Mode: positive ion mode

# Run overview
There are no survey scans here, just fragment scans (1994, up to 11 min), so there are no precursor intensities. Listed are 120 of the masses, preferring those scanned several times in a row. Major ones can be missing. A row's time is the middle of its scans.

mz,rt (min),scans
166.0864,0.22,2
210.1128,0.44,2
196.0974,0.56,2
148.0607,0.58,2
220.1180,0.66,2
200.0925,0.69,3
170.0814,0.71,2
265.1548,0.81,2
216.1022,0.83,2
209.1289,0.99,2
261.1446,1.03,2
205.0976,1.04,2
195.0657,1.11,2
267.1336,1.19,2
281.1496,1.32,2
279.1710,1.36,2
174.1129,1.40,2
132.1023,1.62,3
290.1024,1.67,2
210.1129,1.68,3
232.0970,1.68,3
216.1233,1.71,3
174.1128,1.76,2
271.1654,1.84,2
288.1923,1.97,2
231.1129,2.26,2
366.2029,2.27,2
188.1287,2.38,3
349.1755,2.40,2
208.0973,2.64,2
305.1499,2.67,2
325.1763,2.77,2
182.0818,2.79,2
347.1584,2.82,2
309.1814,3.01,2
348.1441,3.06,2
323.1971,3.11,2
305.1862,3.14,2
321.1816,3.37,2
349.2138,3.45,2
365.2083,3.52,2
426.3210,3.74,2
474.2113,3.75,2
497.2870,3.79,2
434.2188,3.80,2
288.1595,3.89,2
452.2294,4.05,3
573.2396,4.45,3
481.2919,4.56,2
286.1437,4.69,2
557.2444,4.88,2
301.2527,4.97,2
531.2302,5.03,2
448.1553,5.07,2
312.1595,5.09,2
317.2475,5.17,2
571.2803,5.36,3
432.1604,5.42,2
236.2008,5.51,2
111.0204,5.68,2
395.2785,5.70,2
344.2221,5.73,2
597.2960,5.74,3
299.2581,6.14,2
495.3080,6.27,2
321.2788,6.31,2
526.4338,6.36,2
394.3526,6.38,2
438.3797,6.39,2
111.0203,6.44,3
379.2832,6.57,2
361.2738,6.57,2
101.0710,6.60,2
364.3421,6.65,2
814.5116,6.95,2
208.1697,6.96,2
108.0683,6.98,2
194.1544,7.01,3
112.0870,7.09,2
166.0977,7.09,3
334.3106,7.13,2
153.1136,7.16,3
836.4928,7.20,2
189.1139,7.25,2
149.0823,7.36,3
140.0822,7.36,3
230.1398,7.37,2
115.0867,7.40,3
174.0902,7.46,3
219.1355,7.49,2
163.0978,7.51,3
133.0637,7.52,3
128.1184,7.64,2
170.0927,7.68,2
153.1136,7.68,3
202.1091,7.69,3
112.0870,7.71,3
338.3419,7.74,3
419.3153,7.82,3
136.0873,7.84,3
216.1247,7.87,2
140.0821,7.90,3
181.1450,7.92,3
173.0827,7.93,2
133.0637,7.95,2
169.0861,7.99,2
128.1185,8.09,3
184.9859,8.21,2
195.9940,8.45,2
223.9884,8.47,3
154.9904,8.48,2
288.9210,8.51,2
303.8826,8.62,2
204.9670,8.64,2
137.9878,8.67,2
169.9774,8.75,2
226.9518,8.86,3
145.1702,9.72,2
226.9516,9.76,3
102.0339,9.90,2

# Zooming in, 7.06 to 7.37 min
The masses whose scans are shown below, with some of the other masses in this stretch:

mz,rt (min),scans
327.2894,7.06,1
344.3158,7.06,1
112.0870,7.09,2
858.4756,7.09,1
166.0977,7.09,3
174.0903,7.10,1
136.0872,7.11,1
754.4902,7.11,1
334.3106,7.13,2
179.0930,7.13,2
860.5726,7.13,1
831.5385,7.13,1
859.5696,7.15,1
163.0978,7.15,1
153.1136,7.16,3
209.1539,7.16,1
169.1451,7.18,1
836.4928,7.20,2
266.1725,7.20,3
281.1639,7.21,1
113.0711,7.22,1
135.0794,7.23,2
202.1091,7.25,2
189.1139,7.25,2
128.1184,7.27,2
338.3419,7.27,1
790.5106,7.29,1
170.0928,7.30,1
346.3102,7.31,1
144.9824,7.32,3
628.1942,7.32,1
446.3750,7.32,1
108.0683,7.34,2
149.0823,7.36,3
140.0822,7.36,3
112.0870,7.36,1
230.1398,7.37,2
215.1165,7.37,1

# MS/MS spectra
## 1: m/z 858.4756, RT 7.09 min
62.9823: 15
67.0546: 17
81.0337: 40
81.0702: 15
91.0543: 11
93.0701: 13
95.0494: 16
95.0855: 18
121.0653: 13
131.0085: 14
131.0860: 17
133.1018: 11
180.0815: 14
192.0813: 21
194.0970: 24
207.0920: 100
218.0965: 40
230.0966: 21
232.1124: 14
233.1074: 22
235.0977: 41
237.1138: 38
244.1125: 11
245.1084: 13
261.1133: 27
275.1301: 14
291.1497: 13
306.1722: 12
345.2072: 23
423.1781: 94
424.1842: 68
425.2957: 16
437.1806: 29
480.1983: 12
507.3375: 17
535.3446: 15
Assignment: By mass alone: 133.1018 C10H13+, 131.0860 C10H11+, 121.0653 C8H9O+, 95.0855 C7H11+, 95.0494 C6H7O+, 93.0701 C7H9+, 91.0543 C7H7+, 81.0702 C6H9+, 81.0337 C5H5O+, 67.0546 C5H7+.

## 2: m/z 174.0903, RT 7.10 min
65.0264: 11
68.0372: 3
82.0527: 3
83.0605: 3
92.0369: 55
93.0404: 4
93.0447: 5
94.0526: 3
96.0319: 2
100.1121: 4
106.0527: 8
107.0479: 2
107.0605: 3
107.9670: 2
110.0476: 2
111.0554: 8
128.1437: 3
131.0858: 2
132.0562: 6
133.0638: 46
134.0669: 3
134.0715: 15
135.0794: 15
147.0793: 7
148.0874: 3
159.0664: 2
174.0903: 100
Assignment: Precursor loses HCN to 147.0793. By mass alone: 134.0715 C7H8N3+, 132.0562 C7H6N3+, 100.1121 C6H14N+.

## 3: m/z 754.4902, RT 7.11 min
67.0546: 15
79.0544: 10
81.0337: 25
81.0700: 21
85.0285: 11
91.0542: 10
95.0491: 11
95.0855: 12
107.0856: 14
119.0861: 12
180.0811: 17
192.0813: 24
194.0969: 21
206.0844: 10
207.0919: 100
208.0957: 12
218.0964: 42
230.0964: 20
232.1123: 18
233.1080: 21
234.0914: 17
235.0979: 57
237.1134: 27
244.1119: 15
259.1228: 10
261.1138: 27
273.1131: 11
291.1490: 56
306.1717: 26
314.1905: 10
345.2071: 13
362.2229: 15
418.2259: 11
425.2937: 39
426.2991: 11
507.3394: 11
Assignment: By mass alone: 119.0861 C9H11+, 107.0856 C8H11+, 95.0855 C7H11+, 95.0491 C6H7O+, 91.0542 C7H7+, 85.0285 C4H5O2+, 81.0700 C6H9+, 81.0337 C5H5O+, 79.0544 C6H7+, 67.0546 C5H7+.

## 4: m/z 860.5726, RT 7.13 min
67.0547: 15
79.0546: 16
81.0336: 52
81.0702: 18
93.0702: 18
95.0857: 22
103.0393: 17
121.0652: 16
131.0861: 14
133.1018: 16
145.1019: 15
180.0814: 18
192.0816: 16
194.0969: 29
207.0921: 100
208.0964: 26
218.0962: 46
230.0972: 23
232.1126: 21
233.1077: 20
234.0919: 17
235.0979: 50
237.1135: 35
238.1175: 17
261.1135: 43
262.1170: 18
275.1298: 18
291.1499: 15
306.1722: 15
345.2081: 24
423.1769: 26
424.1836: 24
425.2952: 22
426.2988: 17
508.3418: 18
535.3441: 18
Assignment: By mass alone: 145.1019 C11H13+, 133.1018 C10H13+, 131.0861 C10H11+, 121.0652 C8H9O+, 103.0393 C4H7O3+, 95.0857 C7H11+, 93.0702 C7H9+, 81.0702 C6H9+, 81.0336 C5H5O+, 79.0546 C6H7+, 67.0547 C5H7+.

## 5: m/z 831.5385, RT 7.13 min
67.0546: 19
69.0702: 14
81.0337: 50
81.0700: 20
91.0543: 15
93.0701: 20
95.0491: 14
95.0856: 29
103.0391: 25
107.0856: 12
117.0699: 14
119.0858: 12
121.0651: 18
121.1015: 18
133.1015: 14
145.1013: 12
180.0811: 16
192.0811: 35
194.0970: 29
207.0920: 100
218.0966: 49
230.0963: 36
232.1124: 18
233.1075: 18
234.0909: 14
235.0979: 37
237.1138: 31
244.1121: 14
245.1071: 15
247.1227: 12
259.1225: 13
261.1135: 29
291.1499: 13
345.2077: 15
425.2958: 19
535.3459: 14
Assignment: By mass alone: 145.1013 C11H13+, 133.1015 C10H13+, 121.1015 C9H13+, 121.0651 C8H9O+, 119.0858 C9H11+, 117.0699 C9H9+, 107.0856 C8H11+, 103.0391 C4H7O3+, 95.0856 C7H11+, 95.0491 C6H7O+, 93.0701 C7H9+, 91.0543 C7H7+, 81.0700 C6H9+, 81.0337 C5H5O+, 69.0702 C5H9+, 67.0546 C5H7+.

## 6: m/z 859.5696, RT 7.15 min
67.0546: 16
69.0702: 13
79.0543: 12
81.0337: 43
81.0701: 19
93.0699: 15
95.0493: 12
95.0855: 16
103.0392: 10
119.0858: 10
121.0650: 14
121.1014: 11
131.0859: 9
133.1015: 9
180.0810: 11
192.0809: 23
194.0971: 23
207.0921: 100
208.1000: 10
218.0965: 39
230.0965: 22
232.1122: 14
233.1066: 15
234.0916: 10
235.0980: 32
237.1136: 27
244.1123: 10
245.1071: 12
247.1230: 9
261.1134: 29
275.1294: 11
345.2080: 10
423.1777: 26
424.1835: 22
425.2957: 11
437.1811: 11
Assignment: By mass alone: 133.1015 C10H13+, 131.0859 C10H11+, 121.1014 C9H13+, 121.0650 C8H9O+, 119.0858 C9H11+, 103.0392 C4H7O3+, 95.0855 C7H11+, 95.0493 C6H7O+, 93.0699 C7H9+, 81.0701 C6H9+, 81.0337 C5H5O+, 79.0543 C6H7+, 69.0702 C5H9+, 67.0546 C5H7+.

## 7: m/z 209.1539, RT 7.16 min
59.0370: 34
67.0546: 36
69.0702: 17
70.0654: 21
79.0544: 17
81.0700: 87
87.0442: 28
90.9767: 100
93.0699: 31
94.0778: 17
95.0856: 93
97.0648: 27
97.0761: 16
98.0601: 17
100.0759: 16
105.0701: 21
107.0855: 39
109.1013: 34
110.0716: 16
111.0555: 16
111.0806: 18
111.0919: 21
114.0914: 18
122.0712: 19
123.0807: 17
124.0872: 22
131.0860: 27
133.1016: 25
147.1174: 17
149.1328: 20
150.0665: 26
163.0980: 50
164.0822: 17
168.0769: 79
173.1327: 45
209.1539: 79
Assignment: Precursor loses 2 H2O to 173.1327, C2H4O2 to 149.1328. By mass alone: 149.1328 C11H17+, 147.1174 C11H15+, 133.1016 C10H13+, 123.0807 C8H11O+, 111.0806 C7H11O+, 109.1013 C8H13+, 107.0855 C8H11+, 105.0701 C8H9+, 97.0648 C6H9O+, 95.0856 C7H11+, 93.0699 C7H9+, 87.0442 C4H7O2+, 81.0700 C6H9+, 79.0544 C6H7+, 69.0702 C5H9+, 67.0546 C5H7+.

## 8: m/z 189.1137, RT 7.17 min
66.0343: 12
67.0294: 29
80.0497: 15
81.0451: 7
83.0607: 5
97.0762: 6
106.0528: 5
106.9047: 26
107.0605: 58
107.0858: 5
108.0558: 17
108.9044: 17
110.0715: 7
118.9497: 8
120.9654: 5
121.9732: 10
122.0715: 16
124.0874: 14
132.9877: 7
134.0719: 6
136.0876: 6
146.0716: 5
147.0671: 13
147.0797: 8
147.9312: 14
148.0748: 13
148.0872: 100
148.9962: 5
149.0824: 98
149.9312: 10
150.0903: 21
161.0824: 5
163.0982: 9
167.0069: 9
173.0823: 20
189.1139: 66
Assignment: Best ion formula, uncertain: C10H13N4+.
Assigned peaks:
- 66.0343 C4H4N+
- 67.0294 C3H3N2+
- 80.0497 C5H6N+
- 81.0451 C4H5N2+
- 83.0607 C4H7N2+
- 97.0762 C5H9N2+ (C5H4N2 lost)
- 107.0605 C6H7N2+ (C4H6N2 lost)
- 107.0858 C8H11+ (C2H2N4 lost)
- 108.0558 C5H6N3+ (C5H7N lost)
- 110.0715 C5H8N3+ (C5H5N lost)
- 122.0715 C6H8N3+ (C4H5N lost)
- 124.0874 C6H10N3+ (C4H3N lost)
- 134.0719 C7H8N3+ (C3H5N lost)
- 136.0876 C7H10N3+ (C3H3N lost)
- 146.0716 C8H8N3+ (C2H5N lost)
- 147.0671 C7H7N4+ (C3H6 lost)
- 148.0748 C7H8N4+•
- 148.0872 C8H10N3+ (C2H3N lost)
- 149.0824 C7H9N4+ (C3H4 lost)
- 150.0903 C7H10N4+•
- 161.0824 C8H9N4+ (C2H4 lost)
- 163.0982 C8H11N4+ (C2H2 lost)
- 173.0823 C9H9N4+ (CH4 lost)
- 189.1139 C10H13N4+ precursor

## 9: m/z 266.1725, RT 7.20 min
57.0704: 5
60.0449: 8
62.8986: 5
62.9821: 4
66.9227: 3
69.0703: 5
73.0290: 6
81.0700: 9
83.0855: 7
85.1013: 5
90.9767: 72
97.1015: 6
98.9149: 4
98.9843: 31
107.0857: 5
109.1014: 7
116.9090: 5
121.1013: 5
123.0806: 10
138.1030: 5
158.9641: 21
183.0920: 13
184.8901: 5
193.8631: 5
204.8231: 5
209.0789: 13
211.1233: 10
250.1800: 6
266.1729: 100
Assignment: Best ion formula, uncertain: C13H25NNaO3+. Another ion of the same compound would help confirm this.

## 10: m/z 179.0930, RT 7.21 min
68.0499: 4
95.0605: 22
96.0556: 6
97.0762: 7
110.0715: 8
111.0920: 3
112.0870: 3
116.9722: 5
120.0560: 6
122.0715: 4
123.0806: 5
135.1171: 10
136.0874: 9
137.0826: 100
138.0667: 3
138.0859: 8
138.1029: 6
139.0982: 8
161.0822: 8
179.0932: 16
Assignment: Ion C8H11N4O+, likely [M+H]+ of C8H10N4O; structure open.
Assigned peaks:
- 68.0499 C4H6N+
- 95.0605 C5H7N2+ (C3H4N2O lost)
- 96.0556 C4H6N3+ (C4H5NO lost)
- 97.0762 C5H9N2+ (C3H2N2O lost)
- 110.0715 C5H8N3+ (C3H3NO lost)
- 120.0560 C6H6N3+ (C2H5NO lost)
- 122.0715 C6H8N3+ (C2H3NO lost)
- 136.0874 C7H10N3+ (HNCO lost)
- 137.0826 C6H9N4+ (C2H2O lost)
- 161.0822 C8H9N4+ (H2O lost)
- 179.0932 C8H11N4O+ precursor
Structure candidates for C8H10N4O [M+H]+, most likely first:
- N-[(Z)-1-pyrazin-2-ylethylideneamino]acetamide, CC(=O)NN=C(C)c1cnccn1: 0.10
- none of these: 0.90

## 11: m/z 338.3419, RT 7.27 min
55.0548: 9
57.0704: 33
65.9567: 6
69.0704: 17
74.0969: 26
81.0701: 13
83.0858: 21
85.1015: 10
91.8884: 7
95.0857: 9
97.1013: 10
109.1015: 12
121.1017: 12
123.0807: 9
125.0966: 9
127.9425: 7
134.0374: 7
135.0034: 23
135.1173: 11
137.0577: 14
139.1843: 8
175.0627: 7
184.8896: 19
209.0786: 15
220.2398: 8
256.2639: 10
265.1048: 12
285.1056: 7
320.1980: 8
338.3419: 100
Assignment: Ion C22H44NO+, likely [M+H]+ of C22H43NO; structure open.
Assigned peaks:
- 55.0548 C4H7+
- 57.0704 C4H9+
- 69.0704 C5H9+
- 74.0969 C4H12N+
- 81.0701 C6H9+
- 83.0858 C6H11+
- 85.1015 C6H13+
- 95.0857 C7H11+
- 97.1013 C7H13+
- 109.1015 C8H13+
- 121.1017 C9H13+
- 123.0807 C8H11O+
- 125.0966 C8H13O+
- 135.1173 C10H15+
- 256.2639 C16H34NO+ (C6H10 lost)
- 338.3419 C22H44NO+ precursor

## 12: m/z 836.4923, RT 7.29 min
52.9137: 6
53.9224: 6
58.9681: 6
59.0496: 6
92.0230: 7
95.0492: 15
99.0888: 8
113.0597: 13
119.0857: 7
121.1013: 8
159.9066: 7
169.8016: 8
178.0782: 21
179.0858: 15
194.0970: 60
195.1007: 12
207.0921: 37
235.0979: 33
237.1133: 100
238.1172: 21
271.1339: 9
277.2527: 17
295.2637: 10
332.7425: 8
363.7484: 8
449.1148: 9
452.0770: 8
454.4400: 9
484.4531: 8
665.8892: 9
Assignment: By mass alone: 121.1013 C9H13+, 119.0857 C9H11+, 113.0597 C6H9O2+, 95.0492 C6H7O+, 59.0496 C3H7O+.

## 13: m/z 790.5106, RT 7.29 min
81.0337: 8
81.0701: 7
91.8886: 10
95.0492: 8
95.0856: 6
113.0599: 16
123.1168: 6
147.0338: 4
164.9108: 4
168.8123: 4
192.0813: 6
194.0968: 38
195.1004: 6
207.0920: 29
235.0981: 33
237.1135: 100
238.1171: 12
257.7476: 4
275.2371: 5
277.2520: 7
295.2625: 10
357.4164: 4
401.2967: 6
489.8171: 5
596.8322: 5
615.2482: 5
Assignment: By mass alone: 123.1168 C9H15+, 113.0599 C6H9O2+, 95.0856 C7H11+, 95.0492 C6H7O+, 81.0701 C6H9+, 81.0337 C5H5O+.

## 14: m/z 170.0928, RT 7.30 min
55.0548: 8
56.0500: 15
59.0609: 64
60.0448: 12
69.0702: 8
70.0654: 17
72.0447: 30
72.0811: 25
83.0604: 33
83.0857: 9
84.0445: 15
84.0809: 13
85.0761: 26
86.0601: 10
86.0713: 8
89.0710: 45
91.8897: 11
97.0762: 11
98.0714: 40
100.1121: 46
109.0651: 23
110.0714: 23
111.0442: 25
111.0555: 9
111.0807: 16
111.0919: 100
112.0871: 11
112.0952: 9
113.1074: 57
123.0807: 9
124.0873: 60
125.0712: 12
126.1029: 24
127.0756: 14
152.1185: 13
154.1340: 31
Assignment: Ion C7H12N3O2+, likely [M+H]+ of C7H11N3O2; structure open.
Assigned peaks:
- 55.0548 C4H7+
- 56.0500 C3H6N+
- 59.0609 C2H7N2+
- 60.0448 C2H6NO+
- 69.0702 C5H9+
- 70.0654 C4H8N+
- 72.0447 C3H6NO+ (C4H6N2O lost)
- 72.0811 C4H10N+ (C3H2N2O2 lost)
- 83.0604 C4H7N2+ (C3H5NO2 lost)
- 83.0857 C6H11+ (CHN3O2 lost)
- 84.0445 C4H6NO+ (C3H6N2O lost)
- 84.0809 C5H10N+ (C2H2N2O2 lost)
- 85.0761 C4H9N2+ (C3H3NO2 lost)
- 86.0601 C4H8NO+ (C3H4N2O lost)
- 86.0713 C3H8N3+ (C4H4O2 lost)
- 89.0710 C3H9N2O+ (C4H3NO lost)
- 97.0762 C5H9N2+ (C2H3NO2 lost)
- 98.0714 C4H8N3+ (C3H4O2 lost)
- 110.0714 C5H8N3+ (C2H4O2 lost)
- 111.0442 C6H7O2+ (CH5N3 lost)
- 111.0555 C5H7N2O+ (C2H5NO lost)
- 111.0919 C6H11N2+ (CHNO2 lost)
- 112.0871 C5H10N3+ (C2H2O2 lost)
- 124.0873 C6H10N3+ (CH2O2 lost)
- 125.0712 C6H9N2O+ (CH3NO lost)
- 126.1029 C6H12N3+ (CO2 lost)
Structure candidates, most likely first:
- 1-Methyl-L-histidine, Cn1cnc(CC(N)C(=O)O)c1 as [M+H]+: 0.06
- 3-methylhistidine, C[n+]1c[nH]cc1CC(N)C(=O)O as [M+H]+: 0.06
- 2-(1H-imidazol-5-ylmethylamino)propanoic acid, CC(NCc1cnc[nH]1)C(=O)O as [M+H]+: 0.04
- none of these: 0.84

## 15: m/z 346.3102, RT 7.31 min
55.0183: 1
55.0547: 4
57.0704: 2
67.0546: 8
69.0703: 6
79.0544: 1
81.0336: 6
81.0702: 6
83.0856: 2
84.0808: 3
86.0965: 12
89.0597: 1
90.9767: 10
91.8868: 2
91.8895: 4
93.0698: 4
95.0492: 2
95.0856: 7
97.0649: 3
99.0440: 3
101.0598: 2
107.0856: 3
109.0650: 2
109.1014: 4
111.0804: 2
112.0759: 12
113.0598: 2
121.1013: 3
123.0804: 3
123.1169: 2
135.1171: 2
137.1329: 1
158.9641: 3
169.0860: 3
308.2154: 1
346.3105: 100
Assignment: Ion C23H40NO+, likely [M+H]+ of C23H39NO; structure open. Class: Piperidines.
Assigned peaks:
- 55.0183 C3H3O+
- 55.0547 C4H7+
- 57.0704 C4H9+
- 67.0546 C5H7+
- 69.0703 C5H9+
- 79.0544 C6H7+
- 81.0336 C5H5O+
- 81.0702 C6H9+
- 83.0856 C6H11+
- 84.0808 C5H10N+
- 86.0965 C5H12N+
- 93.0698 C7H9+
- 95.0492 C6H7O+
- 95.0856 C7H11+
- 97.0649 C6H9O+
- 107.0856 C8H11+
- 109.0650 C7H9O+
- 109.1014 C8H13+
- 111.0804 C7H11O+
- 112.0759 C6H10NO+
- 121.1013 C9H13+
- 123.0804 C8H11O+
- 123.1169 C9H15+
- 135.1171 C10H15+
- 137.1329 C10H17+
- 346.3105 C23H40NO+ precursor

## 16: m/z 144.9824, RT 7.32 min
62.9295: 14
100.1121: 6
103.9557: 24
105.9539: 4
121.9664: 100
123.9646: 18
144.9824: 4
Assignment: Reads as inorganic or metal-containing ion.

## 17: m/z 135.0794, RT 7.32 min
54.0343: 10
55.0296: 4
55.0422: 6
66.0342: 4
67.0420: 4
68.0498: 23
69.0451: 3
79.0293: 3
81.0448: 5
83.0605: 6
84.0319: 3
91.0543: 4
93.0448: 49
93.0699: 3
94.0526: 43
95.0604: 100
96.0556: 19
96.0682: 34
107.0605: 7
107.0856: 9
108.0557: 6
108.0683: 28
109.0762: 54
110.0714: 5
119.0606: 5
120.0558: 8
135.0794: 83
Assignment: Precursor loses HCN to 108.0683. By mass alone: 120.0558 C6H6N3+, 108.0557 C5H6N3+, 107.0856 C8H11+, 107.0605 C6H7N2+, 96.0556 C4H6N3+, 95.0604 C5H7N2+, 93.0448 C5H5N2+, 81.0448 C4H5N2+, 68.0498 C4H6N+.

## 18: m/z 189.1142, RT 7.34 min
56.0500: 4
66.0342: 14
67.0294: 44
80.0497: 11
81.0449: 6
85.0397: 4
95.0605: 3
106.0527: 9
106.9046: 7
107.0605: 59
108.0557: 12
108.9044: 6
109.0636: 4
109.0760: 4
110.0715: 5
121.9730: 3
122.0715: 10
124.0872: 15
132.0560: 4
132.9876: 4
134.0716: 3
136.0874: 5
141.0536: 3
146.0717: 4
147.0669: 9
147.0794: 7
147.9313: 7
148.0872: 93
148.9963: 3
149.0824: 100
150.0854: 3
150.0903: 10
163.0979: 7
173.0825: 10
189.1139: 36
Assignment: Best ion formula, uncertain: C10H13N4+.
Assigned peaks:
- 66.0342 C4H4N+
- 67.0294 C3H3N2+
- 80.0497 C5H6N+
- 81.0449 C4H5N2+
- 107.0605 C6H7N2+ (C4H6N2 lost)
- 108.0557 C5H6N3+ (C5H7N lost)
- 109.0760 C6H9N2+ (C4H4N2 lost)
- 110.0715 C5H8N3+ (C5H5N lost)
- 122.0715 C6H8N3+ (C4H5N lost)
- 124.0872 C6H10N3+ (C4H3N lost)
- 132.0560 C7H6N3+ (C3H7N lost)
- 136.0874 C7H10N3+ (C3H3N lost)
- 147.0669 C7H7N4+ (C3H6 lost)
- 148.0872 C8H10N3+ (C2H3N lost)
- 149.0824 C7H9N4+ (C3H4 lost)
- 150.0903 C7H10N4+•
- 163.0979 C8H11N4+ (C2H2 lost)
- 173.0825 C9H9N4+ (CH4 lost)
- 189.1139 C10H13N4+ precursor

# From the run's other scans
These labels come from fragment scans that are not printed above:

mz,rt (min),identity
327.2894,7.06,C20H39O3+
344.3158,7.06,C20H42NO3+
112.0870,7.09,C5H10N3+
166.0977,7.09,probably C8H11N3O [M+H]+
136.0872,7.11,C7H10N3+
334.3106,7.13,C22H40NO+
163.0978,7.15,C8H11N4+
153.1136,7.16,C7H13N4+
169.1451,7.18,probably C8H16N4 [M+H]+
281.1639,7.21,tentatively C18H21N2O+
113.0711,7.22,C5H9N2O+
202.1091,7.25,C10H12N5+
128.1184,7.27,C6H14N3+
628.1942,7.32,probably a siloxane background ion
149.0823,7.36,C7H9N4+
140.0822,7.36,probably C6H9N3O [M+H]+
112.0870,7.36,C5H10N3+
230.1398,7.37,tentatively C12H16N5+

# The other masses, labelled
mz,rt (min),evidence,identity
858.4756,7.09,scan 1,unknown
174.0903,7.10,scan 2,unknown
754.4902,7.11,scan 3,unknown
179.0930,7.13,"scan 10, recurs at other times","probably C8H10N4O [M+H]+ (perhaps background, or a peak's tail)"
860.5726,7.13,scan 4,unknown
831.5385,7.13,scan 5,unknown
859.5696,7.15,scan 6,unknown
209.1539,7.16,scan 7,unknown
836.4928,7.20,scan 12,unknown
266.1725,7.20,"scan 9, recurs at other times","tentatively C13H25NNaO3+ (perhaps background, or a peak's tail)"
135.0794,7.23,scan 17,unknown
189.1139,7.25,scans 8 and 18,tentatively C10H13N4+
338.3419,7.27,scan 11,probably C22H43NO [M+H]+
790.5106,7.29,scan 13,unknown
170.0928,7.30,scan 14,probably C7H11N3O2 [M+H]+
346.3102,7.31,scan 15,probably C23H39NO [M+H]+
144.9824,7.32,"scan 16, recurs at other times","probably an inorganic or metal-containing ion (perhaps background, or a peak's tail)"
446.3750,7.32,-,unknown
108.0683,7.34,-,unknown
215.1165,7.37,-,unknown